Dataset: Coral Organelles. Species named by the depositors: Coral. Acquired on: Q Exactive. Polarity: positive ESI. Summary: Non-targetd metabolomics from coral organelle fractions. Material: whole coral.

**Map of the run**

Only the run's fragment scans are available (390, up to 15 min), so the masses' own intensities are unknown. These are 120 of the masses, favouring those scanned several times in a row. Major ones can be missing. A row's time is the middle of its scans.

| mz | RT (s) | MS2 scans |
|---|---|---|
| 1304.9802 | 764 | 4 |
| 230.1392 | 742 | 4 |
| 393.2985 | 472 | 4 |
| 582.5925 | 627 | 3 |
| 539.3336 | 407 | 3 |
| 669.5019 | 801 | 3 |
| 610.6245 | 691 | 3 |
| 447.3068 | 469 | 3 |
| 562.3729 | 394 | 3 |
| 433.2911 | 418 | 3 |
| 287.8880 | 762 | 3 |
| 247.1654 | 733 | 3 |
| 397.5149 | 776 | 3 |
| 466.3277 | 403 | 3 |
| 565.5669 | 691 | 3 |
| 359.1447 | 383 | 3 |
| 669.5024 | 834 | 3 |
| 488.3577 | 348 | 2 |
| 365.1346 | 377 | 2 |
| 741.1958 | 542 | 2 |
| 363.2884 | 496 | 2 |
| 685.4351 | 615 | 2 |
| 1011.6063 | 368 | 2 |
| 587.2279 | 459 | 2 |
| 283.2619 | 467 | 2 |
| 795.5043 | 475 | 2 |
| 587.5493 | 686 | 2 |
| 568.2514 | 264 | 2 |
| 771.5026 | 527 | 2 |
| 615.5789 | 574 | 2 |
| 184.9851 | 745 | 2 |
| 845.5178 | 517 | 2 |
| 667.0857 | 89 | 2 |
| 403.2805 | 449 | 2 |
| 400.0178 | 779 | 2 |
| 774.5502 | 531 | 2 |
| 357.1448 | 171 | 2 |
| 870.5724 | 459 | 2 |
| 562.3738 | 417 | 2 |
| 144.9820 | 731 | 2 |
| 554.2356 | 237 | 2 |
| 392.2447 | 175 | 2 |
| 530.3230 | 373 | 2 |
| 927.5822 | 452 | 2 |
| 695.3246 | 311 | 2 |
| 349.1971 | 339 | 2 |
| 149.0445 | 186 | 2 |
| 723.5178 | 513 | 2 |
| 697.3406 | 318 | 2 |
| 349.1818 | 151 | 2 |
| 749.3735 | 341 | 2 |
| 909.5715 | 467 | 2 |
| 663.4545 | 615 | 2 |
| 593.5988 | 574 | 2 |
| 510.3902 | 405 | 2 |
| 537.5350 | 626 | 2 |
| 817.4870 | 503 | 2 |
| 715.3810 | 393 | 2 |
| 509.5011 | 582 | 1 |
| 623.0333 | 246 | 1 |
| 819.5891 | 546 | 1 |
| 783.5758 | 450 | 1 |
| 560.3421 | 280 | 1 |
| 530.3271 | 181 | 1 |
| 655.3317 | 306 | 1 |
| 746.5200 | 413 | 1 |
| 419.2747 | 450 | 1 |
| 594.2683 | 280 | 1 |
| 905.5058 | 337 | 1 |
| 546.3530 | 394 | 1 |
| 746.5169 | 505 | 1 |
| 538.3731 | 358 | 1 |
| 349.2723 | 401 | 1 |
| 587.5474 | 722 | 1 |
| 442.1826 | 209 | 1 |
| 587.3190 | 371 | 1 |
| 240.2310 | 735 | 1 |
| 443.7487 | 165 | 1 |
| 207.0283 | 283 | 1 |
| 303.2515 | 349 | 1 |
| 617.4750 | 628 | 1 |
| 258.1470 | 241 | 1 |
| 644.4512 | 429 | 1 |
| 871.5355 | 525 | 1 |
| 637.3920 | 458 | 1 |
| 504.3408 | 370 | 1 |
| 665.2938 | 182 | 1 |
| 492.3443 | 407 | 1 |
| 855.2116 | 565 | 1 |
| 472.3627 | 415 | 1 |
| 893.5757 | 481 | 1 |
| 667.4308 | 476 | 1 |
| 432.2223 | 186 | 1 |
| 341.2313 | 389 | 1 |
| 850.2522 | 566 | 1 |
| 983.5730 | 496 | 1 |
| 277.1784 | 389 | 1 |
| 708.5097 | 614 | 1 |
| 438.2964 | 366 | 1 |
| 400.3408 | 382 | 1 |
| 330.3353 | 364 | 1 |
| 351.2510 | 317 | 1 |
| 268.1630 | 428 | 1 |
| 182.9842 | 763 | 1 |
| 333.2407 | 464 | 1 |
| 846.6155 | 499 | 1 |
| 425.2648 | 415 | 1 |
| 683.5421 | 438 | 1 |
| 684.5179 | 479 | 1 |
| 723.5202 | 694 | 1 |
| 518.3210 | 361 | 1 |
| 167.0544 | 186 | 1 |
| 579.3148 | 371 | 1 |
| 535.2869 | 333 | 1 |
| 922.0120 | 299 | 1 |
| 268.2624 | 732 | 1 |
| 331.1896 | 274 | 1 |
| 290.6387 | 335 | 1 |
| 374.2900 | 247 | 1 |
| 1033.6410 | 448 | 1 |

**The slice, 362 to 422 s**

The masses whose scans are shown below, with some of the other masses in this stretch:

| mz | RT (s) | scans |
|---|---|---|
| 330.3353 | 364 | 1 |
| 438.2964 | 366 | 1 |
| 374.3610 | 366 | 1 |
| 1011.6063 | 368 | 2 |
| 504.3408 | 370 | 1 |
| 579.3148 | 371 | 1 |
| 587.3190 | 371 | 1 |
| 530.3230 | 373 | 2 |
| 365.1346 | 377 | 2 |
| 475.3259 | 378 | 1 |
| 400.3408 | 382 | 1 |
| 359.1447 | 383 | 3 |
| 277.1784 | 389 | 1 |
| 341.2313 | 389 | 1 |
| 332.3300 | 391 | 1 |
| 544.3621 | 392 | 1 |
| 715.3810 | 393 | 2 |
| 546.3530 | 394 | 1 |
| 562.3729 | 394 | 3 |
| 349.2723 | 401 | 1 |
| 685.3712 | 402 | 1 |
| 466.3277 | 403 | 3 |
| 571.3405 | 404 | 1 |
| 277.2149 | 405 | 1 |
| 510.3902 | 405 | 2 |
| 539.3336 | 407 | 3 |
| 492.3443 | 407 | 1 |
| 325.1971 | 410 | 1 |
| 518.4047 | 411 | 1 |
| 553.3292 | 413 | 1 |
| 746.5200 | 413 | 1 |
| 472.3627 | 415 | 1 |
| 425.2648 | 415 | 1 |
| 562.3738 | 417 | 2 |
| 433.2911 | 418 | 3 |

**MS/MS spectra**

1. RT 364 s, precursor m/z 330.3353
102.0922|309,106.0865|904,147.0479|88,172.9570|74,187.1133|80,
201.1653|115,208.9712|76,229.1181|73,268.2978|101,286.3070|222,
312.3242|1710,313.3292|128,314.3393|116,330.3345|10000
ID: Losses from the precursor: H2O to 312.3242. By mass alone: 106.0865 C4H12NO2+. No confident formula. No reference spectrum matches.

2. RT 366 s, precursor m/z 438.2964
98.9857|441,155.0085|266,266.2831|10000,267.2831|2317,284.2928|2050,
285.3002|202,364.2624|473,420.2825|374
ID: Ion formula probably C21H45NO6P+. A better scan would help confirm this.

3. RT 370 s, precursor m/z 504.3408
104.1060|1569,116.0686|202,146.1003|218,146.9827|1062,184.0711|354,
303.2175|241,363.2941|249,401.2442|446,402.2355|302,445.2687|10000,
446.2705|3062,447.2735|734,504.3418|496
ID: C24H52NNaO6P+; most likely C24H52NO6P as [M+Na]+. No structure assigned. A better scan would help confirm this. Confidence 0.78.
Peak assignments:
146.9827 = C2H5NaO4P+
401.2442 = C19H39NaO5P+
445.2687 = C21H43NaO6P+
504.3418 = C24H52NNaO6P+ precursor

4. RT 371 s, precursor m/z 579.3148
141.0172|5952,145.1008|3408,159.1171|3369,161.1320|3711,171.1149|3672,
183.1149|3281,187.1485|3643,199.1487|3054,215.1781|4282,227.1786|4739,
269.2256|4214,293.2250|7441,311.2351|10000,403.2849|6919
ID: By mass alone: 161.1320 C12H17+, 159.1171 C12H15+, 145.1008 C11H13+. No confident formula. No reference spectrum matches.

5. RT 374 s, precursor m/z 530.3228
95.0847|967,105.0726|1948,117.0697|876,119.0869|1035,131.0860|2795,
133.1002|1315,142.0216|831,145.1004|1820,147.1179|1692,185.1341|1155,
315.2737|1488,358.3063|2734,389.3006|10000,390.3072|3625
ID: Ion formula probably C27H49NO7P+.

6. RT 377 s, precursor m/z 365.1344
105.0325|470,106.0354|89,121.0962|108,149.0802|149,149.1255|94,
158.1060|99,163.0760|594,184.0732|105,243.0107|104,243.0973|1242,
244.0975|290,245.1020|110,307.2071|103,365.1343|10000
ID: Ion formula probably C20H22NaO5+. This ion alone may not settle the call.

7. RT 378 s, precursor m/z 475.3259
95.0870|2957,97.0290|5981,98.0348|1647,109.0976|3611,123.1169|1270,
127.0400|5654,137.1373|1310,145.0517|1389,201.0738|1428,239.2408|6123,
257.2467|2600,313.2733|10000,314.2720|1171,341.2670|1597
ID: Losses from the precursor: C6H10O5 to 313.2733. By mass alone: 123.1169 C9H15+, 97.0290 C5H5O2+. No confident formula. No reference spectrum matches.

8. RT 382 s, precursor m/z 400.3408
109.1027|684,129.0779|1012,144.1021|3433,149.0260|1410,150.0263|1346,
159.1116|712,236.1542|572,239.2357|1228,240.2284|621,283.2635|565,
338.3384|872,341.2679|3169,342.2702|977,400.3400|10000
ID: Losses from the precursor: C3H9N to 341.2679. By mass alone: 144.1021 C7H14NO2+. No confident formula. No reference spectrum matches.

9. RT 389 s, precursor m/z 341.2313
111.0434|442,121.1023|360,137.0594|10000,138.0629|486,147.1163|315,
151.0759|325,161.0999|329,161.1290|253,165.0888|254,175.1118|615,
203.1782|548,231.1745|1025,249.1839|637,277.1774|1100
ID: C19H33O5+; most likely C19H32O5 as [M+H]+. No structure assigned. Confidence 0.90.
Candidates for C19H32O5 [M+H]+, with the chance of each:
COC(=O)CCCCCCCCCCC1(OC)OC(=O)C(C)=C1C (0.25)
CCOC(=O)CCCCCCCCCCC1(O)OC(=O)C(C)=C1C (in silico) (0.03)
not listed (0.72)
Peak assignments:
111.0434 = C6H7O2+
137.0594 = C8H9O2+
175.1118 = C12H15O+
231.1745 = C16H23O+

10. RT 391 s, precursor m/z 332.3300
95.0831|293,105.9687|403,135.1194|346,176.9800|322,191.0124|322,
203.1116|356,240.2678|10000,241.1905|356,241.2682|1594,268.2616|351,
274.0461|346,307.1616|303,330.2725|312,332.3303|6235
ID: Tentatively Benzyl-dimethyl-tetradecylammonium, CCCCCCCCCCCCCC[N+](C)(C)Cc1ccccc1 or a related isomer (C23H42N, [M]+). Confidence 0.57. Likely class: Benzene and substituted derivatives. A better scan would help confirm this.
Peak assignments:
240.2678 = C16H34N+
332.3303 = C23H42N+ precursor

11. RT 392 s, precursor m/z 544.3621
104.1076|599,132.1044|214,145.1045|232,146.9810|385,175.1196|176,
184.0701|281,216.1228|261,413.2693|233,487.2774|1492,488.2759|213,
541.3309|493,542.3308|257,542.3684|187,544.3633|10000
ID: Ion formula probably C32H50NO6+. This ion alone may not settle the call.

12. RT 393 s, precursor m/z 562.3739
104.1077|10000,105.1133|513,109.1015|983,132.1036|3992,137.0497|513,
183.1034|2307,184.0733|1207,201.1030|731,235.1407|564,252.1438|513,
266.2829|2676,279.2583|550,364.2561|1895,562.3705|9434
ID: By mass alone: 109.1015 C8H13+, 104.1077 C5H14NO+. No confident formula. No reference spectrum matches.

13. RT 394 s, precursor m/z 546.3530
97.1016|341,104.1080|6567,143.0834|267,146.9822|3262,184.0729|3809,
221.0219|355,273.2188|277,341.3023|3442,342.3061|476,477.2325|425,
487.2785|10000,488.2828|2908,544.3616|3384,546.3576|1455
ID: Likely the lipid LPC 18:0 (C26H54NO7P, [M+Na]+). A better scan would help confirm this. Confidence 0.82.
Peak assignments:
104.1080 = C5H14NO+
146.9822 = C2H5NaO4P+
487.2785 = C23H45NaO7P+
546.3576 = C26H54NNaO7P+ precursor

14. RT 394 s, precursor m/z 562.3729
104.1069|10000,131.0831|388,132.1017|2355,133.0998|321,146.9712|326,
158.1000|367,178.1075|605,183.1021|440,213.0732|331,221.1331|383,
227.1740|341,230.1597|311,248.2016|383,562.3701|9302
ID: By mass alone: 132.1017 C6H14NO2+, 104.1069 C5H14NO+. No confident formula. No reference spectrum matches.

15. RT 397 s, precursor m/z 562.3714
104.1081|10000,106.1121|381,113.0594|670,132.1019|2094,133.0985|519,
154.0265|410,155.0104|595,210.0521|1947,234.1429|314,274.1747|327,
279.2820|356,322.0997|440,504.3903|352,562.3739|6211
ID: Ion formula probably C30H53NNaO7+. Confidence 0.58.
Peak assignments:
104.1081 = C5H14NO+
113.0594 = C6H9O2+
132.1019 = C6H14NO2+
562.3739 = C30H53NNaO7+ precursor

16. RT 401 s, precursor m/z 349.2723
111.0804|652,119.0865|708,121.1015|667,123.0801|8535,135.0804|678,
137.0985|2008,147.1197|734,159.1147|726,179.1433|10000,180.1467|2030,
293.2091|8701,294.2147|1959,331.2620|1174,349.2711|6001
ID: Losses from the precursor: H2O to 331.2620, C4H8 to 293.2091. By mass alone: 135.0804 C9H11O+, 121.1015 C9H13+, 111.0804 C7H11O+. Candidate ion formulas, none certain: C20H38NaO3+, score 0.08. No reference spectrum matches.

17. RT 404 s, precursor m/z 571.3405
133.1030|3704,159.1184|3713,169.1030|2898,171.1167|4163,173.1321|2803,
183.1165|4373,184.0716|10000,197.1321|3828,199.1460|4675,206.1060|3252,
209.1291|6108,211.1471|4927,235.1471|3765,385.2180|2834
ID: By mass alone: 173.1321 C13H17+, 171.1167 C13H15+. No confident formula. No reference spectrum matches.

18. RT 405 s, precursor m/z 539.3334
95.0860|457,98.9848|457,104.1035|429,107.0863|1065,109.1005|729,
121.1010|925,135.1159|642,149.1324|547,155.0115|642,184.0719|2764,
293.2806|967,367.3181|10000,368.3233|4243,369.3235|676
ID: Ion formula probably C26H52O9P+. A better scan would help confirm this.

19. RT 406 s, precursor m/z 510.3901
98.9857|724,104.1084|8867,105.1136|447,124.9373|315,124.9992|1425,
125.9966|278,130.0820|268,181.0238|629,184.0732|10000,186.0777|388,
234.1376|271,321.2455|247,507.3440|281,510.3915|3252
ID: Ion formula C26H57NO6P+; adduct and structure open. Confidence 0.92. Likely class: Glycerophospholipids. A better scan would help confirm this.
Peak assignments:
124.9992 = C2H6O4P+
184.0732 = C5H15NO4P+
510.3915 = C26H57NO6P+ precursor

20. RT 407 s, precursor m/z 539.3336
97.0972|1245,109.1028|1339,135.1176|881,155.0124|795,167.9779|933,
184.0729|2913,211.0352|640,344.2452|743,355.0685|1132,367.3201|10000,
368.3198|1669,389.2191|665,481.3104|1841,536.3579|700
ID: Likely the lipid LPG 20:1 (C26H51O9P, [M+H]+). Confidence 0.74.
Peak assignments:
135.1176 = C10H15+
367.3201 = C23H43O3+

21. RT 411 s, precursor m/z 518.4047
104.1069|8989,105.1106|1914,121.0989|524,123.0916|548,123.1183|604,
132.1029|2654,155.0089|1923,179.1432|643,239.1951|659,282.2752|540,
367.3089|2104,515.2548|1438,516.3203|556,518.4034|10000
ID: Tentatively LDGCC 18:0, CCCCCCCCCCCCCCCCCC(=O)OCC(O)COC(OCC[N+](C)(C)C)C(=O)[O-] or a related isomer (C28H55NO7, [M+H]+). A better scan would help confirm this. Confidence 0.59.
Peak assignments:
104.1069 = C5H14NO+
132.1029 = C6H14NO2+
179.1432 = C12H19O+
518.4034 = C28H56NO7+ precursor

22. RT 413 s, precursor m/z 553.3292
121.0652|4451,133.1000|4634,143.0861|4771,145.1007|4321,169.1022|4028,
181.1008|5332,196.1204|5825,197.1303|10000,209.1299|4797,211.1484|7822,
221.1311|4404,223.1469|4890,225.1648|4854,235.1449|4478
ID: By mass alone: 145.1007 C11H13+, 143.0861 C11H11+, 121.0652 C8H9O+. No confident formula. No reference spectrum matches.

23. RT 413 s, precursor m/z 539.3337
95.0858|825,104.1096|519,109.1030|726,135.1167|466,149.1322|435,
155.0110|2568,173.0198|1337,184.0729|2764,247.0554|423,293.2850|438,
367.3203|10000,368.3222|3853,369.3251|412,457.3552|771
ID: A weak lead: LPG 20:1, C26H51O9P, [M+H]+. Confidence 0.59.
Peak assignments:
95.0858 = C7H11+
135.1167 = C10H15+
149.1322 = C11H17+
155.0110 = C3H8O5P+
293.2850 = C20H37O+
367.3203 = C23H43O3+

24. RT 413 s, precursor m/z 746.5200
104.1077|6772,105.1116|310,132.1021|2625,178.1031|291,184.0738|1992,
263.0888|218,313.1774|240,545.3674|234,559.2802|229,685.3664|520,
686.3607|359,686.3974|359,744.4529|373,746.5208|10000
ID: By mass alone: 132.1021 C6H14NO2+, 104.1077 C5H14NO+. No confident formula. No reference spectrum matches.

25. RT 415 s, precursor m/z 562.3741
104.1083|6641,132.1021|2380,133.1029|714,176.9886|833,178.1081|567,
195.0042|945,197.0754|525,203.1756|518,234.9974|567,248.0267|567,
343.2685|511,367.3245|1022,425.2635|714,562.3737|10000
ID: Ion formula C32H52NO7+; adduct and structure open. A better scan would help confirm this.

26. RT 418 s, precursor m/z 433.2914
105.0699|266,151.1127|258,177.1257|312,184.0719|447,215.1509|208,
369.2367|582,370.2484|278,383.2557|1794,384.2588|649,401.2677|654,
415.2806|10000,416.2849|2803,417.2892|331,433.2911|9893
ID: Losses from the precursor: H2O to 415.2806. Candidate ion formulas, none certain: C21H41N2O7+, score 0.86. The first would be C21H40N2O7 as [M+H]+. Assuming C21H41N2O7+: assigned product ions: 415.2806 C21H39N2O6+, 383.2557 C20H35N2O5+. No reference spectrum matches.

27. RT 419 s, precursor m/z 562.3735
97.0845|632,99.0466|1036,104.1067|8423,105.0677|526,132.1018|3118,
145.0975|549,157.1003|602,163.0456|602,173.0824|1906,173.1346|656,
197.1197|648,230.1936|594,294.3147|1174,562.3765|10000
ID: [M+H]+ of C32H51NO7; probably LDGCC 22:6, CCC=CCC=CCC=CCC=CCC=CCC=CCCC(=O)OCC(O)COC(OCC[N+](C)(C)C)C(=O)[O-] or a near isomer. Confidence 0.74.
Peak assignments:
104.1067 = C5H14NO+
132.1018 = C6H14NO2+
294.3147 = C20H40N+
562.3765 = C32H52NO7+ precursor

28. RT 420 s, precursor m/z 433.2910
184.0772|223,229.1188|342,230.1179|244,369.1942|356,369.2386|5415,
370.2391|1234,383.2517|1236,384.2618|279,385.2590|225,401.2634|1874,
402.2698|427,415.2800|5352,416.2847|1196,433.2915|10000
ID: Losses from the precursor: H2O to 415.2800. Candidate ion formulas, none certain: C21H41N2O7+, score 0.90. The first would be C21H40N2O7 as [M+H]+. Assuming C21H41N2O7+: assigned product ions: 415.2800 C21H39N2O6+, 401.2634 C20H37N2O6+, 369.2386 C19H33N2O5+, 230.1179 C14H16NO2+, 229.1188 C10H17N2O4+. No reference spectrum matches.

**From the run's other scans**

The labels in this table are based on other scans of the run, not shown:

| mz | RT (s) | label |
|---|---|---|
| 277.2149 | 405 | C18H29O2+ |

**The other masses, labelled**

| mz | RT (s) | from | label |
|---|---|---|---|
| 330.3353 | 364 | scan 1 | not assigned |
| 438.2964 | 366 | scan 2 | tentatively C21H45NO6P+ |
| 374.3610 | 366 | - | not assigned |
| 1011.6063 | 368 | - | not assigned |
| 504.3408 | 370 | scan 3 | probably C24H52NO6P [M+Na]+ |
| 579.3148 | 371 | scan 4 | not assigned |
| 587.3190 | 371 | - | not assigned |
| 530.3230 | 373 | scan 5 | tentatively C27H49NO7P+ |
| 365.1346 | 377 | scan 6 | tentatively C20H22NaO5+ |
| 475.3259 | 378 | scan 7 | not assigned |
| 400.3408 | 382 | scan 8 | not assigned |
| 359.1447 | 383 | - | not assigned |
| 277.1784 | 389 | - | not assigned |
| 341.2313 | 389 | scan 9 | probably C19H32O5 [M+H]+ |
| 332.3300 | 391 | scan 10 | tentatively Benzyl-dimethyl-tetradecylammonium or an isomer, C23H42N [M]+, usually a lab contaminant |
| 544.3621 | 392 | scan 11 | tentatively C32H50NO6+ |
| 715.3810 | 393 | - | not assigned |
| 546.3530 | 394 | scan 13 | likely LPC 18:0, C26H54NO7P [M+Na]+ |
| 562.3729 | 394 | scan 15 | tentatively C30H53NNaO7+ |
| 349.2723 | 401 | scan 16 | not assigned |
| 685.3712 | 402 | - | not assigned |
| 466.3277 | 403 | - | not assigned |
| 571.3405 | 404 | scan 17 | not assigned |
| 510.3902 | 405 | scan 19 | probably C26H57NO6P+ |
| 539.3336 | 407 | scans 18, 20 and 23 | likely LPG 20:1, C26H51O9P [M+H]+ |
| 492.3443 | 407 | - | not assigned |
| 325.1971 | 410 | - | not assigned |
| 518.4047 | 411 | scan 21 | tentatively LDGCC 18:0 or an isomer, C28H55NO7 [M+H]+ |
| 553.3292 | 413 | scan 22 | not assigned |
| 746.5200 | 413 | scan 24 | not assigned |
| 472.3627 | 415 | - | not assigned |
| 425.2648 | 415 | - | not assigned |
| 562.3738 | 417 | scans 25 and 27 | likely LDGCC 22:6 or an isomer, C32H51NO7 [M+H]+ |
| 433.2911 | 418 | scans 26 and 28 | not assigned |